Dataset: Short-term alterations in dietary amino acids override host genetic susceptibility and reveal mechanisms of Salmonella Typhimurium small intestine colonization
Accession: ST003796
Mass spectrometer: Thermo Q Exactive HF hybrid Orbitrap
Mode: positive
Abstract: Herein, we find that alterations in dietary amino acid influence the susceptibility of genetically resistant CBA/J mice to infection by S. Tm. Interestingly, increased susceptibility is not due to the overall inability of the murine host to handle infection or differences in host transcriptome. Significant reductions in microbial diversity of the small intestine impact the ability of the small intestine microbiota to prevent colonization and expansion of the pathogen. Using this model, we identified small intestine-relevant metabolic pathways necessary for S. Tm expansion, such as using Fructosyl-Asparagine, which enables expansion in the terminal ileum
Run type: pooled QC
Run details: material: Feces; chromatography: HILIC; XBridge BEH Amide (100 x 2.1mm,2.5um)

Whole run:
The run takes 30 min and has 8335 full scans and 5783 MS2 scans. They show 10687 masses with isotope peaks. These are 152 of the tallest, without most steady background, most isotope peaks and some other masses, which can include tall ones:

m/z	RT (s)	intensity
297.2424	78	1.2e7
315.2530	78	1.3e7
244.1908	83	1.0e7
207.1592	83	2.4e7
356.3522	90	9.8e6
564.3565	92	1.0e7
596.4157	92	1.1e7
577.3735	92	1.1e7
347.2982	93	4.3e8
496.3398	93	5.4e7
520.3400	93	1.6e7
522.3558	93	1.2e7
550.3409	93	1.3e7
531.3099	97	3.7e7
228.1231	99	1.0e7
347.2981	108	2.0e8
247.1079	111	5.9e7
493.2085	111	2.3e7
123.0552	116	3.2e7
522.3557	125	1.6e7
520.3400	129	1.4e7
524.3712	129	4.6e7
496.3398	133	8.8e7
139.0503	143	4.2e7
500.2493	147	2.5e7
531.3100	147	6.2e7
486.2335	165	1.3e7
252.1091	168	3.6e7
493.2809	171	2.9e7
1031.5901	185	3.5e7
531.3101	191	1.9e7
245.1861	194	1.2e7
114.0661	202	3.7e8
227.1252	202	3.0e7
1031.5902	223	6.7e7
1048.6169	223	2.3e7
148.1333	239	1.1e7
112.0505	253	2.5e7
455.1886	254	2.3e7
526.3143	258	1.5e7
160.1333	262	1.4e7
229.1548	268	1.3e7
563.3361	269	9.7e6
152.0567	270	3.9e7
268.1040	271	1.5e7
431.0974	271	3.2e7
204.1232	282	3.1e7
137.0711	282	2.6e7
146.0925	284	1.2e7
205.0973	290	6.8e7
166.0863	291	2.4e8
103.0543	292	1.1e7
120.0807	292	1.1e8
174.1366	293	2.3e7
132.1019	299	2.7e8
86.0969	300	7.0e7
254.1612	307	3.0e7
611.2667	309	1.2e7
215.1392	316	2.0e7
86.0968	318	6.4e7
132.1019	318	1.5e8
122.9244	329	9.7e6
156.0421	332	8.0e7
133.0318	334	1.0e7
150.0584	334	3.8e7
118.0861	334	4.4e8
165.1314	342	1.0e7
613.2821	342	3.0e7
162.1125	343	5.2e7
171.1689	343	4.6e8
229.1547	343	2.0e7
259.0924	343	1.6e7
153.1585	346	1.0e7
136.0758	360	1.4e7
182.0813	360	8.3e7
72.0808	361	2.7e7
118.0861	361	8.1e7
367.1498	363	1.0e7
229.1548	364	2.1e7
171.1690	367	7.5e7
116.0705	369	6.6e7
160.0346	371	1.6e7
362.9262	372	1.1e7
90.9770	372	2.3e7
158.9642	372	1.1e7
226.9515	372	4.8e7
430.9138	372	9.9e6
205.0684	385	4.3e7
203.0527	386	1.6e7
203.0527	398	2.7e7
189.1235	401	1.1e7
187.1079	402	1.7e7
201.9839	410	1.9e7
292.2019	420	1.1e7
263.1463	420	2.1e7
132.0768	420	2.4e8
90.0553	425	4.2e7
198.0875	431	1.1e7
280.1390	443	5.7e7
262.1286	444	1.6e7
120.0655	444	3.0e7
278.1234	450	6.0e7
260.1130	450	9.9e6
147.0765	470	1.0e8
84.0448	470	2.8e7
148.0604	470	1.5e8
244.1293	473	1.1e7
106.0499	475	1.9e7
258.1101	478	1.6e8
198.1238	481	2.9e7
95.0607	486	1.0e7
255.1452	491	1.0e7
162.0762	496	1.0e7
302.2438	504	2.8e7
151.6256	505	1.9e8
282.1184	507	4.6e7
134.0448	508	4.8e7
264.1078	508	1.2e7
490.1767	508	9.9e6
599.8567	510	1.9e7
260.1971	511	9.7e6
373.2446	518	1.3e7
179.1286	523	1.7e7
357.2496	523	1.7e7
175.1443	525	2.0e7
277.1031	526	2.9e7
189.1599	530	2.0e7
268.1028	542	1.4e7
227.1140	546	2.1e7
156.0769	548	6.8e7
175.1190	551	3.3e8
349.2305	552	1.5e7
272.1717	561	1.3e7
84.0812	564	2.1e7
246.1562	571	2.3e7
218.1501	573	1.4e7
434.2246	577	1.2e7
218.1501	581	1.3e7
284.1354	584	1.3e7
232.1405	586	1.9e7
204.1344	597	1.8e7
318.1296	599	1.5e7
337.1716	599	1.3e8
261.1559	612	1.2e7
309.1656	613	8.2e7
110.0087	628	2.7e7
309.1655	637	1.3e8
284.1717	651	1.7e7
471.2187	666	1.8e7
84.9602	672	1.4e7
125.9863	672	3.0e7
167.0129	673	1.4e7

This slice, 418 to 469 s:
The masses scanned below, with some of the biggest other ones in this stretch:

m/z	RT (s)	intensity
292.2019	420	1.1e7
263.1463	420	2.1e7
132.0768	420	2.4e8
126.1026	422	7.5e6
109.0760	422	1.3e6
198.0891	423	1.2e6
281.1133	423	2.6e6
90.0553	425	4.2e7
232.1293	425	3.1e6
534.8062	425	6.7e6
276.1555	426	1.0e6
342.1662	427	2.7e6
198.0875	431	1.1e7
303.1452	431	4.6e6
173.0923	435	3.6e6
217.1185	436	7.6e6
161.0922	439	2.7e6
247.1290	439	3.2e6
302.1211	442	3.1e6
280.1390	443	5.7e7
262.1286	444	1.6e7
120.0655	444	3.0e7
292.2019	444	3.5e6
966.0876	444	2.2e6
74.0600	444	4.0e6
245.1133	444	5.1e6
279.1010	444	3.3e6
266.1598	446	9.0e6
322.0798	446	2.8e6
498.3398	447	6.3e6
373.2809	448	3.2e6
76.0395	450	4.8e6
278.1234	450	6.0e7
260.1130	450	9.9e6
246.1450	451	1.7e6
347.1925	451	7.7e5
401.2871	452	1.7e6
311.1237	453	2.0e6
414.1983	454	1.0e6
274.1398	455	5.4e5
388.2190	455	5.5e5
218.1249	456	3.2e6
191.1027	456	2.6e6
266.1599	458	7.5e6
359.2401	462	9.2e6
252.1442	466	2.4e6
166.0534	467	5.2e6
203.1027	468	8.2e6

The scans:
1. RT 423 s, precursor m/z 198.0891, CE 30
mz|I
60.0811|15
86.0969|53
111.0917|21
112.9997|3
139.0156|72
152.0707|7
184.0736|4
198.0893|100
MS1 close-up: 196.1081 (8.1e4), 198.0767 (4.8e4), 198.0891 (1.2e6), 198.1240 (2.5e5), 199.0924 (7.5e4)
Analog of Phosphocholine (C[N+](C)(C)CCOP(=O)([O-])O); mass difference +14.0157, +CH2. Formula C6H16NO4P, [M+H]+. The formula is firmer than the structure.
Peak formulas, by exact mass:
  198.0893 C6H17NO4P+ precursor
  139.0156 C3H8O4P+
  112.9997 CH6O4P+
  86.0969 C5H12N+
  60.0811 C3H10N+

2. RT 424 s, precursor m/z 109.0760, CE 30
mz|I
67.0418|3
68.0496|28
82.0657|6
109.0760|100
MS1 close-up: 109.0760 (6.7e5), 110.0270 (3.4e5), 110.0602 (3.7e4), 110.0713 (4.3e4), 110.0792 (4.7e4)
Ion formula C6H9N2+; adduct and structure open. Possibly formed in the source.
Peak formulas, by exact mass:
  109.0760 C6H9N2+ precursor
  82.0657 C5H8N+
  68.0496 C4H6N+

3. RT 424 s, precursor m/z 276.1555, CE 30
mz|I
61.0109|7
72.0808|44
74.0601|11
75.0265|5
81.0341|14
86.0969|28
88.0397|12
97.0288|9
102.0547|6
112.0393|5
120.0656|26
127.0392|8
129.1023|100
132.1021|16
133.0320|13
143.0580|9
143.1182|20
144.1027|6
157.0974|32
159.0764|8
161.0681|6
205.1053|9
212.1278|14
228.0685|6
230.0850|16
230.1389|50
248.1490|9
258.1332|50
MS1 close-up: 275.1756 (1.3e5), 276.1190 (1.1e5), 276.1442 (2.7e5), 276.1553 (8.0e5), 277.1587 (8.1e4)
Likely formula C11H21N3O5 ([M+H]+, ion C11H22N3O5+).
Peak formulas, by exact mass:
  159.0764 C6H11N2O3+
  157.0974 C7H13N2O2+
  144.1027 C7H14NO2+
  143.1182 C7H15N2O+
  132.1021 C6H14NO2+
  129.1023 C6H13N2O+
  127.0392 C6H7O3+
  120.0656 C4H10NO3+
  112.0393 C5H6NO2+
  102.0547 C4H8NO2+
  97.0288 C5H5O2+
  88.0397 C3H6NO2+
  86.0969 C5H12N+
  81.0341 C5H5O+
  74.0601 C3H8NO+
  72.0808 C4H10N+

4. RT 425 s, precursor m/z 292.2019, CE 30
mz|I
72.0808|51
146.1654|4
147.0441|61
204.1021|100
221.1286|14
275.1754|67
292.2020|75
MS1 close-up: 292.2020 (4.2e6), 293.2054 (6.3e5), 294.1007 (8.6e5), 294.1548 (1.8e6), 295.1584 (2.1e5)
Likely formula C16H25N3O2 ([M+H]+, ion C16H26N3O2+).
Structure candidates for C16H25N3O2 [M+H]+, most likely first:
  NCCCCNCCCNC(=O)C=Cc1ccc(O)cc1 (in silico): 19%
  p-Coumaroyl spermidine, NCCCNCCCCNC(=O)C=Cc1ccc(O)cc1: 13%
  not listed: 68%
Peak formulas, by exact mass:
  292.2020 C16H26N3O2+ precursor
  275.1754 C16H23N2O2+
  221.1286 C12H17N2O2+
  204.1021 C12H14NO2+
  147.0441 C9H7O2+
  146.1654 C7H20N3+
  72.0808 C4H10N+

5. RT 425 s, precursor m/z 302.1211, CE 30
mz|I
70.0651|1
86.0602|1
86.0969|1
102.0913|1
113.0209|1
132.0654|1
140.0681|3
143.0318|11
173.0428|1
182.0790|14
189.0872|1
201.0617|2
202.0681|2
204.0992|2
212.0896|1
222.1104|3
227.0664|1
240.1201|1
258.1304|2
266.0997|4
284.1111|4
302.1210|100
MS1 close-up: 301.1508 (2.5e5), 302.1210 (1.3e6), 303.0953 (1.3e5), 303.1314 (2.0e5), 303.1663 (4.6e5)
Likely formula C11H21NO7 ([M+Na]+, ion C11H21NNaO7+).
Structure candidates for C11H21NO7 [M+Na]+, most likely first:
  CC(C)C(NC(C=O)C(O)C(O)C(O)CO)C(=O)O: 13%
  N-(1-deoxy-fructopyranos-1-yl)-valine betaine, CC(C)C(NCC1(O)OCC(O)C(O)C1O)C(=O)O: 5%
  not listed: 82%
Peak formulas, by exact mass:
  302.1210 C11H21NNaO7+ precursor
  284.1111 C11H19NNaO6+
  258.1304 C10H21NNaO5+
  240.1201 C10H19NNaO4+
  222.1104 C10H17NNaO3+
  212.0896 C8H15NNaO4+
  202.0681 C6H13NNaO5+
  182.0790 C7H13NNaO3+
  173.0428 C5H10NaO5+
  143.0318 C4H8NaO4+
  140.0681 C5H11NNaO2+
  132.0654 C5H10NO3+
  113.0209 C3H6NaO3+
  102.0913 C5H12NO+
  86.0969 C5H12N+
  86.0602 C4H8NO+
  70.0651 C4H8N+

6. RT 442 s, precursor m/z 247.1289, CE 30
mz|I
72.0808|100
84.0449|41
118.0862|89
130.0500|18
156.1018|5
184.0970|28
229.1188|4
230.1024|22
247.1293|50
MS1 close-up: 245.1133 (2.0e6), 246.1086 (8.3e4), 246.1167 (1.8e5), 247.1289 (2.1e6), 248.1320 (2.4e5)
Likely gamma-glutamylvaline, CC(C)C(NC(=O)CCC(N)C(=O)O)C(=O)O (C10H18N2O5, [M+H]+). Likely class: Carboxylic acids and derivatives.
Structure candidates for C10H18N2O5 [M+H]+, most likely first:
  gamma-glutamylvaline, CC(C)C(NC(=O)CCC(N)C(=O)O)C(=O)O: 71%
  2-amino-5-[[(1S)-1-carboxybutyl]amino]-5-oxopentanoic acid, CCCC(NC(=O)CCC(N)C(=O)O)C(=O)O: 4%
  not listed: 25%
Peak formulas, by exact mass:
  247.1293 C10H19N2O5+ precursor
  230.1024 C10H16NO5+
  229.1188 C10H17N2O4+
  184.0970 C9H14NO3+
  156.1018 C8H14NO2+
  130.0500 C5H8NO3+ (piece *C(=O)CCC(N)C(=O)O)
  118.0862 C5H12NO2+ (piece *NC(C(=O)O)C(C)C)
  84.0449 C4H6NO+
  72.0808 C4H10N+ valine immonium

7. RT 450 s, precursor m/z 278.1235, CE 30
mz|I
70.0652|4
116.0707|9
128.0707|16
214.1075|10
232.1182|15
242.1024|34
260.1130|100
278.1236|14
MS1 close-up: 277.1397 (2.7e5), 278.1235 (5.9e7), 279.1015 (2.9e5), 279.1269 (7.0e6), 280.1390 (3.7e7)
Likely formula C11H19NO7 ([M+H]+, ion C11H20NO7+). Likely class: Carboxylic acids and derivatives.
Structure candidates for C11H19NO7 [M+H]+, most likely first:
  N-(1-Deoxy-1-fructosyl)proline, O=C(O)C1CCCN1CC1(O)OC(CO)C(O)C1O: 14%
  O=C(O)C1CCCN1CC1(O)OCC(O)C(O)C1O: 14%
  O=C(OCC1OC(O)C(O)C(O)C1O)C1CCCN1: 4%
  O=CC(O)C(O)C(O)C(O)CN1CCCC1C(=O)O (in silico): 4%
  not listed: 64%
Peak formulas, by exact mass:
  278.1236 C11H20NO7+ precursor
  260.1130 C11H18NO6+
  242.1024 C11H16NO5+
  232.1182 C10H18NO5+
  214.1075 C10H16NO4+
  128.0707 C6H10NO2+
  116.0707 C5H10NO2+
  70.0652 C4H8N+

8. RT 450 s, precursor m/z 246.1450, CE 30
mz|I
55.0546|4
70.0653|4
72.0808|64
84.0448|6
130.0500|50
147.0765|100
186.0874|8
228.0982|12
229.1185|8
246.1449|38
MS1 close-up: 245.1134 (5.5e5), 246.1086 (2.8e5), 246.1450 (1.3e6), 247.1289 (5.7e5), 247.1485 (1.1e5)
[M+H]+ of C10H19N3O4; a weak lead is H-Val-Gln-OH, CC(C)C(N)C(=O)NC(CCC(N)=O)C(=O)O or something close to it. Likely class: Carboxylic acids and derivatives.
Peak formulas, by exact mass:
  246.1449 C10H20N3O4+ precursor
  229.1185 C10H17N2O4+
  186.0874 C7H12N3O3+
  147.0765 C5H11N2O3+
  130.0500 C5H8NO3+
  84.0448 C4H6NO+
  72.0808 C4H10N+
  70.0653 C4H8N+
  55.0546 C4H7+

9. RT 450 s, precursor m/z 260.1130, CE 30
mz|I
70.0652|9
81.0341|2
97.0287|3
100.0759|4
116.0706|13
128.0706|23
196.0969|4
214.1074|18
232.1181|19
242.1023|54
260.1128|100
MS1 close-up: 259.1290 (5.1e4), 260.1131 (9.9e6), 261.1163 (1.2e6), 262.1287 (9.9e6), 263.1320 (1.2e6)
Appears at about the same time as scan 7, and the two masses fit one molecule, C11H19NO7, as [M+H]+ there and [M+H-H2O]+ here. So this ion is probably C11H18NO6+.
Peak formulas, by exact mass:
  260.1128 C11H18NO6+ precursor
  242.1023 C11H16NO5+
  232.1181 C10H18NO5+
  214.1074 C10H16NO4+
  196.0969 C10H14NO3+
  128.0706 C6H10NO2+
  116.0706 C5H10NO2+
  100.0759 C5H10NO+
  97.0287 C5H5O2+
  81.0341 C5H5O+
  70.0652 C4H8N+

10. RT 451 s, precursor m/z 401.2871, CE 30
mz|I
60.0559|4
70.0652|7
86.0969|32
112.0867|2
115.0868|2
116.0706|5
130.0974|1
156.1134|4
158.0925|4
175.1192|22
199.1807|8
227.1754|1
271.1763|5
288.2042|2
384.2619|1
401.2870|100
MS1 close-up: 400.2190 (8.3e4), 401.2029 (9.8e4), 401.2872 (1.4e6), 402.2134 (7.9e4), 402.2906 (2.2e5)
isoleucylleucylarginine, CCC(C)C(N)C(=O)NC(CC(C)C)C(=O)NC(CCCN=C(N)N)C(=O)O or a close isomer (C18H36N6O4, [M+H]+). Likely class: Polypeptides.
Peak formulas, by exact mass:
  401.2870 C18H37N6O4+ precursor
  384.2619 C18H34N5O4+
  288.2042 C12H26N5O3+
  271.1763 C12H23N4O3+
  227.1754 C12H23N2O2+
  199.1807 C11H23N2O+
  175.1192 C6H15N4O2+
  158.0925 C6H12N3O2+
  156.1134 C7H14N3O+
  130.0974 C5H12N3O+
  116.0706 C5H10NO2+
  115.0868 C5H11N2O+
  112.0867 C5H10N3+
  86.0969 C5H12N+
  70.0652 C4H8N+

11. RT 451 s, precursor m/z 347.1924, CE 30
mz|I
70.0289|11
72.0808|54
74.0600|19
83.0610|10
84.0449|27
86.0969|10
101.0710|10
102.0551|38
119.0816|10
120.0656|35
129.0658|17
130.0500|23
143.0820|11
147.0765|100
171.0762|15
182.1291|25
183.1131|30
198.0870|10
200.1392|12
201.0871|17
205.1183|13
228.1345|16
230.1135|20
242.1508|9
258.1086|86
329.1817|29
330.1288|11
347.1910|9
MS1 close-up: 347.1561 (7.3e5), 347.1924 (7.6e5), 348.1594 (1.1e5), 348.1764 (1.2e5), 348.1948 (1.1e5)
Likely formula C14H26N4O6 ([M+H]+, ion C14H27N4O6+).
Peak formulas, by exact mass:
  347.1910 C14H27N4O6+ precursor
  329.1817 C14H25N4O5+
  258.1086 C10H16N3O5+
  242.1508 C11H20N3O3+
  230.1135 C9H16N3O4+
  228.1345 C10H18N3O3+
  205.1183 C8H17N2O4+
  201.0871 C8H13N2O4+
  200.1392 C9H18N3O2+
  198.0870 C8H12N3O3+
  183.1131 C9H15N2O2+
  182.1291 C9H16N3O+
  171.0762 C7H11N2O3+
  147.0765 C5H11N2O3+
  143.0820 C6H11N2O2+
  130.0500 C5H8NO3+
  129.0658 C5H9N2O2+
  120.0656 C4H10NO3+
  119.0816 C4H11N2O2+
  102.0551 C4H8NO2+
  101.0710 C4H9N2O+
  86.0969 C5H12N+
  84.0449 C4H6NO+
  83.0610 C4H7N2+
  74.0600 C3H8NO+
  72.0808 C4H10N+
  70.0289 C3H4NO+

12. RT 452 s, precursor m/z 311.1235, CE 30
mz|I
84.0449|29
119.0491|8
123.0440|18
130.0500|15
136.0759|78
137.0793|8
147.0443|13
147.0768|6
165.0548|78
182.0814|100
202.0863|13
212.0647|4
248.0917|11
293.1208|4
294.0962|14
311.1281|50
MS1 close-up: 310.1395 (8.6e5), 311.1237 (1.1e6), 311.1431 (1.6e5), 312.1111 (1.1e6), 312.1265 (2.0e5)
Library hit: Glutamyltyrosine; C14H18N2O6; [M+H]+; NC(CCC(O)=NC(Cc1ccc(O)cc1)C(=O)O)C(=O)O.
Peak formulas, by exact mass:
  248.0917 C13H14NO4+
  202.0863 C12H12NO2+
  182.0814 C9H12NO3+
  165.0548 C9H9O3+ (piece *C(Cc1ccc(O)cc1)C(=O)O)
  147.0443 C9H7O2+
  136.0759 C8H10NO+ tyrosine immonium
  130.0500 C5H8NO3+
  123.0440 C7H7O2+
  119.0491 C8H7O+
  84.0449 C4H6NO+

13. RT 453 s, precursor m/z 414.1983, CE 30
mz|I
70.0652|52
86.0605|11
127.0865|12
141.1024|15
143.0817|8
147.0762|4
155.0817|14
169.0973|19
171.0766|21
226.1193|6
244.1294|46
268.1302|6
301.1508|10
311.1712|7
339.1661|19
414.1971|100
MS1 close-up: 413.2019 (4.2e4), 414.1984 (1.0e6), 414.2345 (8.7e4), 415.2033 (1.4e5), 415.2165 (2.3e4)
Likely formula C17H27N5O7 ([M+H]+, ion C17H28N5O7+). Likely class: Polypeptides.
Structure candidates for C17H27N5O7 [M+H]+, most likely first:
  CC(NC(=O)C1CCCN1C(=O)CNC(=O)C1CC(O)CN1)C(=O)NCC(=O)O (in silico): 17%
  not listed: 83%
Peak formulas, by exact mass:
  414.1971 C17H28N5O7+ precursor
  339.1661 C15H23N4O5+
  311.1712 C14H23N4O4+
  301.1508 C12H21N4O5+
  268.1302 C12H18N3O4+
  244.1294 C10H18N3O4+
  226.1193 C10H16N3O3+
  171.0766 C7H11N2O3+
  169.0973 C8H13N2O2+
  155.0817 C7H11N2O2+
  147.0762 C5H11N2O3+
  143.0817 C6H11N2O2+
  141.1024 C7H13N2O+
  127.0865 C6H11N2O+
  86.0605 C4H8NO+
  70.0652 C4H8N+

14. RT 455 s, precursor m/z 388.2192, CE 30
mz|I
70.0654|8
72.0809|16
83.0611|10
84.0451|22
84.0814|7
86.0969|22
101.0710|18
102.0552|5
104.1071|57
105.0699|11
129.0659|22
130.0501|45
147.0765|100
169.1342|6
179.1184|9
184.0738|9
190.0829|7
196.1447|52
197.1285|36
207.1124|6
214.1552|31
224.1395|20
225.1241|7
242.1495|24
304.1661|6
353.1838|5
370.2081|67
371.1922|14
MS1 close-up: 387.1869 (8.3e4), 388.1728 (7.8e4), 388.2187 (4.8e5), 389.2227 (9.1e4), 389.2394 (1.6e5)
[M+H]+ of C16H29N5O6; a weak lead is Gln-Leu-Gln, CC(C)CC(NC(=O)C(N)CCC(N)=O)C(=O)NC(CCC(N)=O)C(=O)O or something close to it. Likely class: Polypeptides.
Structure candidates for C16H29N5O6 [M+H]+, most likely first:
  Gln-Leu-Gln, CC(C)CC(NC(=O)C(N)CCC(N)=O)C(=O)NC(CCC(N)=O)C(=O)O: 43%
  Gln-Ile-Gln, CCC(C)C(NC(=O)C(N)CCC(N)=O)C(=O)NC(CCC(N)=O)C(=O)O: 6%
  not listed: 51%
Peak formulas, by exact mass:
  371.1922 C16H27N4O6+
  370.2081 C16H28N5O5+
  242.1495 C11H20N3O3+
  225.1241 C11H17N2O3+
  224.1395 C11H18N3O2+
  214.1552 C10H20N3O2+
  207.1124 C11H15N2O2+
  197.1285 C10H17N2O2+
  196.1447 C10H18N3O+
  190.0829 C6H12N3O4+
  179.1184 C10H15N2O+
  169.1342 C9H17N2O+
  147.0765 C5H11N2O3+
  130.0501 C5H8NO3+
  129.0659 C5H9N2O2+
  105.0699 C8H9+
  104.1071 C5H14NO+
  102.0552 C4H8NO2+
  101.0710 C4H9N2O+
  86.0969 C5H12N+
  84.0814 C5H10N+
  84.0451 C4H6NO+
  83.0611 C4H7N2+
  72.0809 C4H10N+
  70.0654 C4H8N+

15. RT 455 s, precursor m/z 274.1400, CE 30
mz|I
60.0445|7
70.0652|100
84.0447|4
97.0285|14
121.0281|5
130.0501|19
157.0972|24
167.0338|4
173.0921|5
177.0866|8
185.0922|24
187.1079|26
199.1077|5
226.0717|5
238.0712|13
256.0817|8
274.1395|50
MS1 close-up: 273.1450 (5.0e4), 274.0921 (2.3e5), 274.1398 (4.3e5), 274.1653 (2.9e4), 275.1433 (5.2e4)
Likely formula C11H19N3O5 ([M+H]+, ion C11H20N3O5+).
Peak formulas, by exact mass:
  274.1395 C11H20N3O5+ precursor
  199.1077 C9H15N2O3+
  187.1079 C8H15N2O3+
  185.0922 C8H13N2O3+
  177.0866 C6H13N2O4+
  173.0921 C7H13N2O3+
  167.0338 C8H7O4+
  157.0972 C7H13N2O2+
  130.0501 C5H8NO3+
  121.0281 C7H5O2+
  97.0285 C5H5O2+
  84.0447 C4H6NO+
  70.0652 C4H8N+
  60.0445 C2H6NO+

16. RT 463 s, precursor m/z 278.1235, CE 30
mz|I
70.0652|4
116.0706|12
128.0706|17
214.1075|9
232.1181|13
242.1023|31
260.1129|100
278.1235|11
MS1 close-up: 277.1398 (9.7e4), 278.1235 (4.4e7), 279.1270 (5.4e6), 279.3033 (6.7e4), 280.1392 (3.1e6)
Likely formula C11H19NO7 ([M+H]+, ion C11H20NO7+). Likely class: Carboxylic acids and derivatives.
Structure candidates for C11H19NO7 [M+H]+, most likely first:
  N-(1-Deoxy-1-fructosyl)proline, O=C(O)C1CCCN1CC1(O)OC(CO)C(O)C1O: 14%
  O=C(O)C1CCCN1CC1(O)OCC(O)C(O)C1O: 14%
  O=C(OCC1OC(O)C(O)C(O)C1O)C1CCCN1: 4%
  O=CC(O)C(O)C(O)C(O)CN1CCCC1C(=O)O (in silico): 4%
  not listed: 64%
Peak formulas, by exact mass:
  278.1235 C11H20NO7+ precursor
  260.1129 C11H18NO6+
  242.1023 C11H16NO5+
  232.1181 C10H18NO5+
  214.1075 C10H16NO4+
  128.0706 C6H10NO2+
  116.0706 C5H10NO2+
  70.0652 C4H8N+

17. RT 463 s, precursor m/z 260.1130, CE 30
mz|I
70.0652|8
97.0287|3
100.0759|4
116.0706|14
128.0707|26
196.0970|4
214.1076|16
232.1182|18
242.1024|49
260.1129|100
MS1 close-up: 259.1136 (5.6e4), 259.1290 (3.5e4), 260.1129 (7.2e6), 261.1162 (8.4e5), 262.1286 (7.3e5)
This mass peaks at the same time as that of scan 7, and together they fit one molecule, C11H19NO7, as [M+H]+ there and [M+H-H2O]+ here. The ion is then C11H18NO6+.
Peak formulas, by exact mass:
  260.1129 C11H18NO6+ precursor
  242.1024 C11H16NO5+
  232.1182 C10H18NO5+
  214.1076 C10H16NO4+
  196.0970 C10H14NO3+
  128.0707 C6H10NO2+
  116.0706 C5H10NO2+
  100.0759 C5H10NO+
  97.0287 C5H5O2+
  70.0652 C4H8N+

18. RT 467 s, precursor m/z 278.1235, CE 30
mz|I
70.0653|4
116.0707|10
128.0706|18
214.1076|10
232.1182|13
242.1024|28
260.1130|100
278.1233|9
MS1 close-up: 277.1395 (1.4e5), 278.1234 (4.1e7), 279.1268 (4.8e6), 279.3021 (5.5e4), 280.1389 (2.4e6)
Likely formula C11H19NO7 ([M+H]+, ion C11H20NO7+). Likely class: Carboxylic acids and derivatives.
Structure candidates for C11H19NO7 [M+H]+, most likely first:
  N-(1-Deoxy-1-fructosyl)proline, O=C(O)C1CCCN1CC1(O)OC(CO)C(O)C1O: 14%
  O=C(O)C1CCCN1CC1(O)OCC(O)C(O)C1O: 14%
  O=C(OCC1OC(O)C(O)C(O)C1O)C1CCCN1: 4%
  O=CC(O)C(O)C(O)C(O)CN1CCCC1C(=O)O (in silico): 4%
  not listed: 64%
Peak formulas, by exact mass:
  278.1233 C11H20NO7+ precursor
  260.1130 C11H18NO6+
  242.1024 C11H16NO5+
  232.1182 C10H18NO5+
  214.1076 C10H16NO4+
  128.0706 C6H10NO2+
  116.0707 C5H10NO2+
  70.0653 C4H8N+

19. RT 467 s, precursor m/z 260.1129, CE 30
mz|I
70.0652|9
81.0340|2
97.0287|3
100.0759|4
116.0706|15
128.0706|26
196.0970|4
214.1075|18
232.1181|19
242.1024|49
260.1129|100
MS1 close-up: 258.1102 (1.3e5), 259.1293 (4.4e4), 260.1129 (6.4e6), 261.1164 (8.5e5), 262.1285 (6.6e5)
This mass peaks at the same time as that of scan 7, and the two masses fit one molecule, C11H19NO7, as [M+H]+ there and [M+H-H2O]+ here. The ion is then C11H18NO6+.
Peak formulas, by exact mass:
  260.1129 C11H18NO6+ precursor
  242.1024 C11H16NO5+
  232.1181 C10H18NO5+
  214.1075 C10H16NO4+
  196.0970 C10H14NO3+
  128.0706 C6H10NO2+
  116.0706 C5H10NO2+
  100.0759 C5H10NO+
  97.0287 C5H5O2+
  81.0340 C5H5O+
  70.0652 C4H8N+

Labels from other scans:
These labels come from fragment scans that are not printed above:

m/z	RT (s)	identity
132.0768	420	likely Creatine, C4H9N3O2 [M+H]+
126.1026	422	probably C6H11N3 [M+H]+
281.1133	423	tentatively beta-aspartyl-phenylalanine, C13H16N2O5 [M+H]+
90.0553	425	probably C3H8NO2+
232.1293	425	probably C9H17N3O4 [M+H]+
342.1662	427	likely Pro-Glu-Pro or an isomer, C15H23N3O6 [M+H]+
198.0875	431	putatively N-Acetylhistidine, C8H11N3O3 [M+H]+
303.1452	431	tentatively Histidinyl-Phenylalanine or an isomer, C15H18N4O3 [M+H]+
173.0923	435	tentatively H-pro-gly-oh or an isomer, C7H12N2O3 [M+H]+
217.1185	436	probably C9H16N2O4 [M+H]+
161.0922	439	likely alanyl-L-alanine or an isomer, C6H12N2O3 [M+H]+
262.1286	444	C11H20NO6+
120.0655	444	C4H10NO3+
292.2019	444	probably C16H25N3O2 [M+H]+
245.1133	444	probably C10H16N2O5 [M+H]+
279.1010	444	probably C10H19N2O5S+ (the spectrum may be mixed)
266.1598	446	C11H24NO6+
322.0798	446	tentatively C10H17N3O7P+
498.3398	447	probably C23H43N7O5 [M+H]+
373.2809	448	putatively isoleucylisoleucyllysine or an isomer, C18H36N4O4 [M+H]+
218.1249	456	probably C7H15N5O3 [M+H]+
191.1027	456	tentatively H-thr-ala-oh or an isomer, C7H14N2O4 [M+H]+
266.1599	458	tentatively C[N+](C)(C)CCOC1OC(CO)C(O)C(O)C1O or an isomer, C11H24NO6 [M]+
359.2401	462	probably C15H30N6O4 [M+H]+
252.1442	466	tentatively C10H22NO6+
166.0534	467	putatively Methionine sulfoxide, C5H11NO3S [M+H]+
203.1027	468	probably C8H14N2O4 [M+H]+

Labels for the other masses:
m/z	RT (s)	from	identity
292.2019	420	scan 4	probably C16H25N3O2 [M+H]+
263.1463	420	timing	probably [2M+H]+ of the molecule that gives 132.0768 (likely Creatine)
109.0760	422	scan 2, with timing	probably [M+H-NH3]+ of the molecule that gives 126.1026 (C6H11N3)
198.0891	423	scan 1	probably C6H16NO4P [M+H]+
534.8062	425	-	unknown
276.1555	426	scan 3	probably C11H21N3O5 [M+H]+
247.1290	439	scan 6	likely gamma-glutamylvaline, C10H18N2O5 [M+H]+
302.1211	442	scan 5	probably C11H21NO7 [M+Na]+
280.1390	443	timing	probably [M+H]+ of the molecule that gives 302.1211 (C11H21NO7)
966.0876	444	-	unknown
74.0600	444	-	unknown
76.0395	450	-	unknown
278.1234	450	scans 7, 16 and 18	probably C11H19NO7 [M+H]+
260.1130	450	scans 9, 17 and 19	C11H18NO6+
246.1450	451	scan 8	tentatively H-Val-Gln-OH or an isomer, C10H19N3O4 [M+H]+
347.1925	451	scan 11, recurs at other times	probably C14H26N4O6 [M+H]+ (perhaps background, or a peak's tail)
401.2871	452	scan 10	isoleucylleucylarginine or an isomer, C18H36N6O4 [M+H]+
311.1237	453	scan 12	putatively Glutamyltyrosine, C14H18N2O6 [M+H]+
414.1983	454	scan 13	probably C17H27N5O7 [M+H]+
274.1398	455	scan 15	probably C11H19N3O5 [M+H]+
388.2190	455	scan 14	tentatively Gln-Leu-Gln or an isomer, C16H29N5O6 [M+H]+

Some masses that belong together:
- At 420 s, 2 masses probably come from one molecule, likely Creatine (C4H9N3O2): 132.0768 [M+H]+ and 263.1463 [2M+H]+.
- At 422 s, 2 masses probably come from one molecule, C6H11N3: 126.1026 [M+H]+ and 109.0760 [M+H-NH3]+.
- At 442 s, 2 masses probably come from one molecule, C11H21NO7: 302.1211 [M+Na]+ and 280.1390 [M+H]+.